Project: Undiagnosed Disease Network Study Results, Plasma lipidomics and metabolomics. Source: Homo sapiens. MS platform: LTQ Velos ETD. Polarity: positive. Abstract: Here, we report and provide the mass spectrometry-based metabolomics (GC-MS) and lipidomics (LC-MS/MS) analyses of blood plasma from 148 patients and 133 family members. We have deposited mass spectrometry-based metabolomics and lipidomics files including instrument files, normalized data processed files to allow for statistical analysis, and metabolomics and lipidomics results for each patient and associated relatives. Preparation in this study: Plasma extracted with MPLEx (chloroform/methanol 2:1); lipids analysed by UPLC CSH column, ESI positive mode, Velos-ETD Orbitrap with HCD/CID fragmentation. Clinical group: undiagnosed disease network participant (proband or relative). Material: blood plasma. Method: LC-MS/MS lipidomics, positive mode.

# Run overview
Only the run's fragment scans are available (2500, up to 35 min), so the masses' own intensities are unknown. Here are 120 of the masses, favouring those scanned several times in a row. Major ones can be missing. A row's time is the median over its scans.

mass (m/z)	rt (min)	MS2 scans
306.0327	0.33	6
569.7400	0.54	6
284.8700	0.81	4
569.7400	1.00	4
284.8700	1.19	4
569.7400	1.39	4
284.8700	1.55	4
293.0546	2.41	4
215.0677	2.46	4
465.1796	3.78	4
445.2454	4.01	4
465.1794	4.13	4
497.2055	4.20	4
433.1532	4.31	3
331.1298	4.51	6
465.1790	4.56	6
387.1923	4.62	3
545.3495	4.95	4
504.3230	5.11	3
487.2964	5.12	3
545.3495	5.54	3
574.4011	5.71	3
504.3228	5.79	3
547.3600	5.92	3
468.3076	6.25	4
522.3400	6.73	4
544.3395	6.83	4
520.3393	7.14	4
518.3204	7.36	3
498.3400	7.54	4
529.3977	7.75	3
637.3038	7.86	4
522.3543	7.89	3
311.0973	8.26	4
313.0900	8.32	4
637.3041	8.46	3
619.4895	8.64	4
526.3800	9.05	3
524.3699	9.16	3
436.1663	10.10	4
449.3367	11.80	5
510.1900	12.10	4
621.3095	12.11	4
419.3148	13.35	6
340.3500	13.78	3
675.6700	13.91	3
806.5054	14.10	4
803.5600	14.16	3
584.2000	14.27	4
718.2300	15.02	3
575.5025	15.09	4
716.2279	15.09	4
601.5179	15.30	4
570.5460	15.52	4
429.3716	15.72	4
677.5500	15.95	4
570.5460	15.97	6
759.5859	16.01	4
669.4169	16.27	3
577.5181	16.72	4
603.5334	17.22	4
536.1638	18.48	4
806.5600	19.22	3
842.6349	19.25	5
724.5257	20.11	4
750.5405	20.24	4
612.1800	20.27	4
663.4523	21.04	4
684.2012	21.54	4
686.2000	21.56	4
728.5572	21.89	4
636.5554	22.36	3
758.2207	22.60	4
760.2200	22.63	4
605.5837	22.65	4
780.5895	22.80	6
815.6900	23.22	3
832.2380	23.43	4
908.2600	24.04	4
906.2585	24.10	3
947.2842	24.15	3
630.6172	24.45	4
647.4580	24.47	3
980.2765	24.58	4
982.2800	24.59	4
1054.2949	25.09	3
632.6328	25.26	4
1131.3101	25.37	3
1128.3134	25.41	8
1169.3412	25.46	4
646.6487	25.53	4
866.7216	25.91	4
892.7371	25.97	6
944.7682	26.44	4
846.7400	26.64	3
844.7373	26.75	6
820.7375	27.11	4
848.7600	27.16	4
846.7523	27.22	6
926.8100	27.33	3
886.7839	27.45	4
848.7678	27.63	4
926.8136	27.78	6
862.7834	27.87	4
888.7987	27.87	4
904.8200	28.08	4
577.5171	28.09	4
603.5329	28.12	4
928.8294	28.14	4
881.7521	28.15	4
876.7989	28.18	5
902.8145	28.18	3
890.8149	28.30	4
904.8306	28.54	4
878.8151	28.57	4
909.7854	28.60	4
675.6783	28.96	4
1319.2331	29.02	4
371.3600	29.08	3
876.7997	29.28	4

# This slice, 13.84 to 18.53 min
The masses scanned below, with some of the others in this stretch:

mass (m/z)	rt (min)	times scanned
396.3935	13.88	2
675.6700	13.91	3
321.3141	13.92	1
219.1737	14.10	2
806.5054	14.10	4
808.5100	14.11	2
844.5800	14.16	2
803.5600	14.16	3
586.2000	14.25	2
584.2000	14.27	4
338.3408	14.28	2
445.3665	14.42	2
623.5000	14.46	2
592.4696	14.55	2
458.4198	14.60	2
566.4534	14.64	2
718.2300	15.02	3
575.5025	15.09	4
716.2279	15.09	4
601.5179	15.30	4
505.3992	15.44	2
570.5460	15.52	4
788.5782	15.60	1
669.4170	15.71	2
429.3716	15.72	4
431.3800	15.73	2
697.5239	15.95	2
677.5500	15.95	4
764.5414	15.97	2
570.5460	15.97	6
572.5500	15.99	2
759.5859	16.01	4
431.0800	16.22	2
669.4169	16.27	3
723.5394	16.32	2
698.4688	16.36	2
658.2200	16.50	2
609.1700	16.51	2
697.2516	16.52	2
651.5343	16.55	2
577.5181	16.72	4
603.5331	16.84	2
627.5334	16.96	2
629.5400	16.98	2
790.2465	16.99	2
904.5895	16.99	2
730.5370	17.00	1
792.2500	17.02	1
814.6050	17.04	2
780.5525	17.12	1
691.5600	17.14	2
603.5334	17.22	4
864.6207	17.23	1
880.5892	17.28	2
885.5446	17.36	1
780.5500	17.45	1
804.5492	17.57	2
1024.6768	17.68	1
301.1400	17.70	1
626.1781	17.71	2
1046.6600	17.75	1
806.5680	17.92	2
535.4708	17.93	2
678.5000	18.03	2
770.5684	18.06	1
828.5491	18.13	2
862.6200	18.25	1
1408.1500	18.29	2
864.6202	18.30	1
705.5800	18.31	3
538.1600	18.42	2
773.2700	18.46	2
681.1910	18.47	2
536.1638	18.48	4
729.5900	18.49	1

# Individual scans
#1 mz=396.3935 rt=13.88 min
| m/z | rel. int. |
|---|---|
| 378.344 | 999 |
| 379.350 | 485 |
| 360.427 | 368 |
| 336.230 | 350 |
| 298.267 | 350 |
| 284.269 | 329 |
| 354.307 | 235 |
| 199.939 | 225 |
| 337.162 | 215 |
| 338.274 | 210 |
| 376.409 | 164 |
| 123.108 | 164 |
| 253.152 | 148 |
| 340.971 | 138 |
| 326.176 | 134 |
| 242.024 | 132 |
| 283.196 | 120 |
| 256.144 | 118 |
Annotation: No confident formula. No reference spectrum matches.

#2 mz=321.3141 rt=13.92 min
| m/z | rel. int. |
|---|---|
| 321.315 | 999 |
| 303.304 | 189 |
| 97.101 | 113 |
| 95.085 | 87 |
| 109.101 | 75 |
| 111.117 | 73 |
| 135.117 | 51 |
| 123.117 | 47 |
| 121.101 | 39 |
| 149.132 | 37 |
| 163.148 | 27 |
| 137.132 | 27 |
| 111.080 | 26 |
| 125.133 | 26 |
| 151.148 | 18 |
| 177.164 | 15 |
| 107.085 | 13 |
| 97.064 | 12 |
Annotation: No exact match. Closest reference: Lactobacillic acid, CCCCCCC1CC1CCCCCCCCCC(=O)O ([M+H-H2O]+ 279.2682), shifted by +42.0470 (+C3H6). Ion formula C22H41O+.
Peaks:
321.315 precursor
303.304 C22H39+ loss of H2O
177.164 C13H21+ loss of C9H20O
163.148 C12H19+ loss of C10H22O
151.148 C11H19+ loss of C11H22O
149.132 C11H17+ loss of C11H24O
137.132 C10H17+ loss of C12H24O
135.117 C10H15+ loss of C12H26O
125.133 C9H17+ loss of C13H24O
123.117 C9H15+ loss of C13H26O
121.101 C9H13+
111.117 C8H15+
111.080 C7H11O+
109.101 C8H13+
107.085 C8H11+
97.101 C7H13+
97.064 C6H9O+
95.085 C7H11+

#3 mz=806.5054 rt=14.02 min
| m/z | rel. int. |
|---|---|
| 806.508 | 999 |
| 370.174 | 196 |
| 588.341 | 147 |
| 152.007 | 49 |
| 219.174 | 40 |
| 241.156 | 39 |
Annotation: Tentatively CC(C)Cc1cc(Cn2c(=O)n(Cc3cc(CC(C)C)c(O)c(C(C)(C)C)c3)c(=O)n(Cc3cc(CC(C)C)c(O)c(C(C)(C)C)c3)c2=O)cc(C(C)(C)C)c1O or a related isomer (C48H69N3O6, [M+Na]+). (p = 0.51). Class: Benzene and substituted derivatives.
Peaks:
806.508 precursor
370.174 C18H25N3NaO4+
241.156 C15H22NaO+
219.174 C15H23O+
152.007 C3H3N3NaO3+

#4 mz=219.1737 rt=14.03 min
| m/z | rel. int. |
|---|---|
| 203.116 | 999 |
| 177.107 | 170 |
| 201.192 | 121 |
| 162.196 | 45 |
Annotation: Best ion formula, uncertain: C15H23O+. This scan alone may not settle the call. Much of the strong signal is not assigned to this ion.

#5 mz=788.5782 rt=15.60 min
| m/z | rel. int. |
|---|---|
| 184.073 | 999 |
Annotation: Best ion formula, uncertain: C43H83NO9P+.
Peaks:
184.073 C5H15NO4P+

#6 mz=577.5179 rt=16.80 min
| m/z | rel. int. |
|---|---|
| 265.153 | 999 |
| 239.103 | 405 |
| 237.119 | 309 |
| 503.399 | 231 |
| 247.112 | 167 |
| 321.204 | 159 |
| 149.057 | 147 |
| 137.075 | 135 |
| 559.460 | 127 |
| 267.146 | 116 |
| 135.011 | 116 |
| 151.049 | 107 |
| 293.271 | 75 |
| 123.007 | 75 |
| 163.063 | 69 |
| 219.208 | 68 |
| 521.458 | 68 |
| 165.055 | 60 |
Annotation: Composition C37H69O4+; not identified further. This scan alone may not settle the call. Much of the strong signal is not assigned to this ion.

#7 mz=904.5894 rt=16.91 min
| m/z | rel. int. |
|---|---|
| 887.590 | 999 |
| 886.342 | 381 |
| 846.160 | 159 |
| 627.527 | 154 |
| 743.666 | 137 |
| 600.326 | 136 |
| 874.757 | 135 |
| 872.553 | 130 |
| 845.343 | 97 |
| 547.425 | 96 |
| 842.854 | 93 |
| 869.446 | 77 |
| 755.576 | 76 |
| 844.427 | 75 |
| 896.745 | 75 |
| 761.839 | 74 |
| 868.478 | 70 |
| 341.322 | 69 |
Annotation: Best ion formula, uncertain: C47H87NO13P+. (p = 0.76).
Peaks:
887.590 C47H86NO12P+•

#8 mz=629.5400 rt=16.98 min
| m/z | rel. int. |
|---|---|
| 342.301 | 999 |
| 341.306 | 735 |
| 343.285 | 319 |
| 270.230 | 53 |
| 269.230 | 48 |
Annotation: Best ion formula, uncertain: C41H71O4+. The selected precursor is its M+2 isotope peak.

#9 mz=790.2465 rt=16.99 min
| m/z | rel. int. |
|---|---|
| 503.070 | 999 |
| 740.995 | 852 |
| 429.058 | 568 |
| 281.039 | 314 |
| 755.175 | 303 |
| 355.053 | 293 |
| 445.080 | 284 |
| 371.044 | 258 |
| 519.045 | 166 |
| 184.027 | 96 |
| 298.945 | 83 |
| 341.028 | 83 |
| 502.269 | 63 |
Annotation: Likely siloxane background ion. This scan alone may not settle the call. (p = 0.93)

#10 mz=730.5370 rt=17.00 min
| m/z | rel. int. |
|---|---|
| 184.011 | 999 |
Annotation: Composition C40H77NO8P+; not identified further. Another ion of the same compound would help confirm this.

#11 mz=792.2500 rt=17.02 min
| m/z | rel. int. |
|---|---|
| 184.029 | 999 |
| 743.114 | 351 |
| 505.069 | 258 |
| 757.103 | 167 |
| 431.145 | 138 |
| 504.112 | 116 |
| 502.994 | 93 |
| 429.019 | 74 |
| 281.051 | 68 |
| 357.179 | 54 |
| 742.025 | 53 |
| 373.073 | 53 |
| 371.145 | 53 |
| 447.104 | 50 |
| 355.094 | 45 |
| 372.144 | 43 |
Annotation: Likely siloxane background ion. This scan alone may not settle the call. (p = 0.93)

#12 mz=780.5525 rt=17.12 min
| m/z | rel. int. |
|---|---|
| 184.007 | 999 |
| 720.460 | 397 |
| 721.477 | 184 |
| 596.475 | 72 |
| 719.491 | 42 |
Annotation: Best ion formula, uncertain: C44H79NO8P+. This scan alone may not settle the call. (p = 0.86).
Peaks:
721.477 C41H70O8P+ loss of C3H9N

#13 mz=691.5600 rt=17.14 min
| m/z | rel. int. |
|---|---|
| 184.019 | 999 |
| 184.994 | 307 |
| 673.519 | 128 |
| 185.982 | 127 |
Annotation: Likely inorganic or metal-containing ion. This scan alone may not settle the call. (p = 0.67)

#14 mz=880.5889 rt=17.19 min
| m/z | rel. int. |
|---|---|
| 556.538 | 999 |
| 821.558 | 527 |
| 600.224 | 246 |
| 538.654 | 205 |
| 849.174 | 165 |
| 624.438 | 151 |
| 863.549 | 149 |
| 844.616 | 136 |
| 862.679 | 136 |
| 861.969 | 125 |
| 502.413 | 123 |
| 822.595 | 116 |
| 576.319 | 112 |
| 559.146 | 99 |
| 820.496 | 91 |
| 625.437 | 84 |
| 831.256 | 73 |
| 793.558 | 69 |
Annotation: Best ion formula, uncertain: C45H87NO13P+. This scan alone may not settle the call.

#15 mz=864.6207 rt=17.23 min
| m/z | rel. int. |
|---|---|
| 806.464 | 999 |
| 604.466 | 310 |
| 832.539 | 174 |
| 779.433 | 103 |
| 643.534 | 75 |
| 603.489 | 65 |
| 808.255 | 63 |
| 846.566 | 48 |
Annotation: Best ion formula, uncertain: C46H90NO11S+. This scan alone may not settle the call. Much of the strong signal is not assigned to this ion.

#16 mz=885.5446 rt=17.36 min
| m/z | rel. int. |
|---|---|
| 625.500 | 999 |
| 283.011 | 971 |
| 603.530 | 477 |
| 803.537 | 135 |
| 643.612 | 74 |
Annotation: Ion C45H83NaO13P+, likely [M+Na]+ of C45H83O13P; structure open. This scan alone may not settle the call. (p = 0.75).
Peaks:
803.537 C41H81NaO11P+ loss of C4H2O2
625.500 C35H70NaO7+
603.530 C37H72NaO4+

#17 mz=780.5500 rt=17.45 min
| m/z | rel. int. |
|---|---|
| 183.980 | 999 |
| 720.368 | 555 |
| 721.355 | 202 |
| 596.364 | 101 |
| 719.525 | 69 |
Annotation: Likely the lipid PC 36:5 (C44H78NO8P, [M+H]+). (p = 0.71)

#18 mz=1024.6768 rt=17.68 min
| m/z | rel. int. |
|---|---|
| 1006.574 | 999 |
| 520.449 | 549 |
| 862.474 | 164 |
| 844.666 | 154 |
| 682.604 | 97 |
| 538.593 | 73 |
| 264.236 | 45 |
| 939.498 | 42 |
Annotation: Best ion formula, uncertain: C52H98NO18+. This scan alone may not settle the call. Much of the strong signal is not assigned to this ion.

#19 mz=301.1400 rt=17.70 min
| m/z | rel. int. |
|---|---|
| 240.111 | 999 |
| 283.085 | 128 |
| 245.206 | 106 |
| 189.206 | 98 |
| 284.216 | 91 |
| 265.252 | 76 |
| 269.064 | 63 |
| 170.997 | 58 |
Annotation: Composition C16H22NaO4+; not identified further. Another ion of the same compound would help confirm this.

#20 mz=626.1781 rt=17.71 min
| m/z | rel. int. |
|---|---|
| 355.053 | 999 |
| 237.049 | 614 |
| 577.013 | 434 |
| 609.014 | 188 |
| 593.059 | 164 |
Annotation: Likely siloxane background ion. This scan alone may not settle the call. (p = 0.93)

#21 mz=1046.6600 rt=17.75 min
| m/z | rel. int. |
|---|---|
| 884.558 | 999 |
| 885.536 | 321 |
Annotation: Best ion formula, uncertain: C52H97NNaO18+. Another ion of the same compound would help confirm this. (p = 0.71).
Peaks:
885.536 C41H82NaO18+ loss of C11H15N

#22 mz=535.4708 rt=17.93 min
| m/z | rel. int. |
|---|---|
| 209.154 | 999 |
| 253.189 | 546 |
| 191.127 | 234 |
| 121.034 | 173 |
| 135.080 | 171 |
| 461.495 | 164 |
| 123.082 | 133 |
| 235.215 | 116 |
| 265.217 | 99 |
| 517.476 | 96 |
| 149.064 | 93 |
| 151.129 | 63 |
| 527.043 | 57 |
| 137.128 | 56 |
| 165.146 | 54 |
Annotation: Best ion formula, uncertain: C34H63O4+. (p = 0.55).
Peaks:
209.154 C13H21O2+
191.127 C9H19O4+
135.080 C9H11O+

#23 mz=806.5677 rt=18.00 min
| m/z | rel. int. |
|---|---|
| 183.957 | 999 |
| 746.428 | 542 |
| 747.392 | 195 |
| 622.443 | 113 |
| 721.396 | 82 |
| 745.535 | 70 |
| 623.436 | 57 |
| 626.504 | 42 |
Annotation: Best ion formula, uncertain: C46H81NO8P+. This scan alone may not settle the call.

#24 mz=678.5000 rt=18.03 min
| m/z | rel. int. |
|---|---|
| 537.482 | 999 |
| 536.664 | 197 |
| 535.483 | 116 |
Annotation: Best ion formula, uncertain: C44H69ClNO2+. This scan alone may not settle the call.

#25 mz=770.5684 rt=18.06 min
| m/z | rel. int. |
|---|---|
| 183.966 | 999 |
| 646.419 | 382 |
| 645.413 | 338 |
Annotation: Best ion formula, uncertain: C43H81NO8P+. This scan alone may not settle the call.

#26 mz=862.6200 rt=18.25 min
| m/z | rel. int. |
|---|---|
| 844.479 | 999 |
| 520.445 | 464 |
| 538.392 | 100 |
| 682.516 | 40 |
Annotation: Best ion formula, uncertain: C46H88NO13+. This scan alone may not settle the call. Much of the strong signal is not assigned to this ion.

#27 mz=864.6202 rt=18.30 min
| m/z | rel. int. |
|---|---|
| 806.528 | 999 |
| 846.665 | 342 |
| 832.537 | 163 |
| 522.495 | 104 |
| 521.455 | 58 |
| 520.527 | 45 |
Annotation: Best ion formula, uncertain: C46H88NO13+. The selected precursor is its M+2 isotope peak.

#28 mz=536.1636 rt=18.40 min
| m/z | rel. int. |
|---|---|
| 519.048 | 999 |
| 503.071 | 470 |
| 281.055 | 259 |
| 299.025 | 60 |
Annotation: Likely siloxane background ion. This scan alone may not settle the call. (p = 0.93)

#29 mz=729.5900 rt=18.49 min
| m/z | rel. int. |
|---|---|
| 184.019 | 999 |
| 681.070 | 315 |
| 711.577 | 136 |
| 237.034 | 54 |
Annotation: Best ion formula, uncertain: C41H82N2O6P+. This scan alone may not settle the call.

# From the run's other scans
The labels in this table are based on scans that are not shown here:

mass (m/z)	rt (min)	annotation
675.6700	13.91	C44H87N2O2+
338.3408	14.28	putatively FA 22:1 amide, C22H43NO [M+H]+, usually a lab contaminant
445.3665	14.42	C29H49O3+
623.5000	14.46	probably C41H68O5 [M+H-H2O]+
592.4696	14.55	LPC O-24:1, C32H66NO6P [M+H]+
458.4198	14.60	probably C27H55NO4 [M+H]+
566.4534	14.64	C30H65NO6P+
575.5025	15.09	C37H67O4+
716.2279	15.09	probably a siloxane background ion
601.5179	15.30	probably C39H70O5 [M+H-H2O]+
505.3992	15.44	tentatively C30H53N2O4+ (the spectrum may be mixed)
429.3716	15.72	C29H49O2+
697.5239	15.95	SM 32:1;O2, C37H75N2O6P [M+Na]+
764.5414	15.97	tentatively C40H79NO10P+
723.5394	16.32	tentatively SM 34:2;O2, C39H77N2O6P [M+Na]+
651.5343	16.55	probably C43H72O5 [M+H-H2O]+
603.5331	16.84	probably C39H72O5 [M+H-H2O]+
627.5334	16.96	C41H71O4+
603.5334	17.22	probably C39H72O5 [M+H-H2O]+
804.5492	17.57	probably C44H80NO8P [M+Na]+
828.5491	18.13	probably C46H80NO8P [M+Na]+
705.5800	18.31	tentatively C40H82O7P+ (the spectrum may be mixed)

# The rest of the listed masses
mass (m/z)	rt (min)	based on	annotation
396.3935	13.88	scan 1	unlabelled
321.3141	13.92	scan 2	C22H41O+
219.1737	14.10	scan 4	tentatively C15H23O+ (the spectrum may be mixed)
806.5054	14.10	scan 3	tentatively CC(C)Cc1cc(Cn2c(=O)n(Cc3cc(CC(C)C)c(O)c(C(C)(C)C)c3)c(=O)n(Cc3cc(CC(C)C)c(O)c(C(C)(C)C)c3)c2=O)cc(C(C)(C)C)c1O or an isomer, C48H69N3O6 [M+Na]+, usually a lab contaminant
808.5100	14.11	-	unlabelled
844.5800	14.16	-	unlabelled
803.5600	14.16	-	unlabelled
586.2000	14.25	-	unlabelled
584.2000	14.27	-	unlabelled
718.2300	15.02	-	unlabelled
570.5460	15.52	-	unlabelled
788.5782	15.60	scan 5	tentatively C43H83NO9P+
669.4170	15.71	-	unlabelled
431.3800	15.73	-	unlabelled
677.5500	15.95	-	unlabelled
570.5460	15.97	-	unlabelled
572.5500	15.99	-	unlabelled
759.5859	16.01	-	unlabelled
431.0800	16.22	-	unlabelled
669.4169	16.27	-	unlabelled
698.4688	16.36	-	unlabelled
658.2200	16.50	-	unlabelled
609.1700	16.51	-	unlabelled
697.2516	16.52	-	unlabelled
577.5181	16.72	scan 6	probably C37H69O4+ (the spectrum may be mixed)
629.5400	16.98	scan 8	perhaps an isotope peak of C41H71O4+
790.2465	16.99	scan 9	probably a siloxane background ion
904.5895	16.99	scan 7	tentatively C47H87NO13P+
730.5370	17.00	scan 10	probably C40H77NO8P+
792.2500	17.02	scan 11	probably a siloxane background ion
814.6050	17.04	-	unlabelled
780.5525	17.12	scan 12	tentatively C44H79NO8P+
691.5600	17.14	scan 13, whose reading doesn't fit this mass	unlabelled
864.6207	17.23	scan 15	tentatively C46H90NO11S+ (the spectrum may be mixed)
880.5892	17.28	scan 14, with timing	probably [M+NH4]+ of the molecule that gives 885.5446 (C45H83O13P)
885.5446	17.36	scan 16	probably C45H83O13P [M+Na]+
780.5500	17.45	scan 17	likely PC 36:5, C44H78NO8P [M+H]+
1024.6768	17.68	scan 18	tentatively C52H98NO18+ (the spectrum may be mixed)
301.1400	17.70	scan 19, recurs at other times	probably C16H22NaO4+ (perhaps background, or a peak's tail)
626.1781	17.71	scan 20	probably a siloxane background ion
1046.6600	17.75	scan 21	tentatively C52H97NNaO18+
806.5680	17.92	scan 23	tentatively C46H81NO8P+
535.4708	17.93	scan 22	tentatively C34H63O4+
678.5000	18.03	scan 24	tentatively C44H69ClNO2+
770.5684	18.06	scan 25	tentatively C43H81NO8P+
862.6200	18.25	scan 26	tentatively C46H88NO13+ (the spectrum may be mixed)
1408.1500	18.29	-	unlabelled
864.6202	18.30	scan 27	perhaps an isotope peak of C46H88NO13+
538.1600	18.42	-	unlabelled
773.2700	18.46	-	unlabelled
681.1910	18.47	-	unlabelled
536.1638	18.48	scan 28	probably a siloxane background ion
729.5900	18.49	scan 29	tentatively C41H82N2O6P+

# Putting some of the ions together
- At 17.36 min, 2 masses probably come from one molecule, C45H83O13P: 885.5446 [M+Na]+ and 880.5892 [M+NH4]+.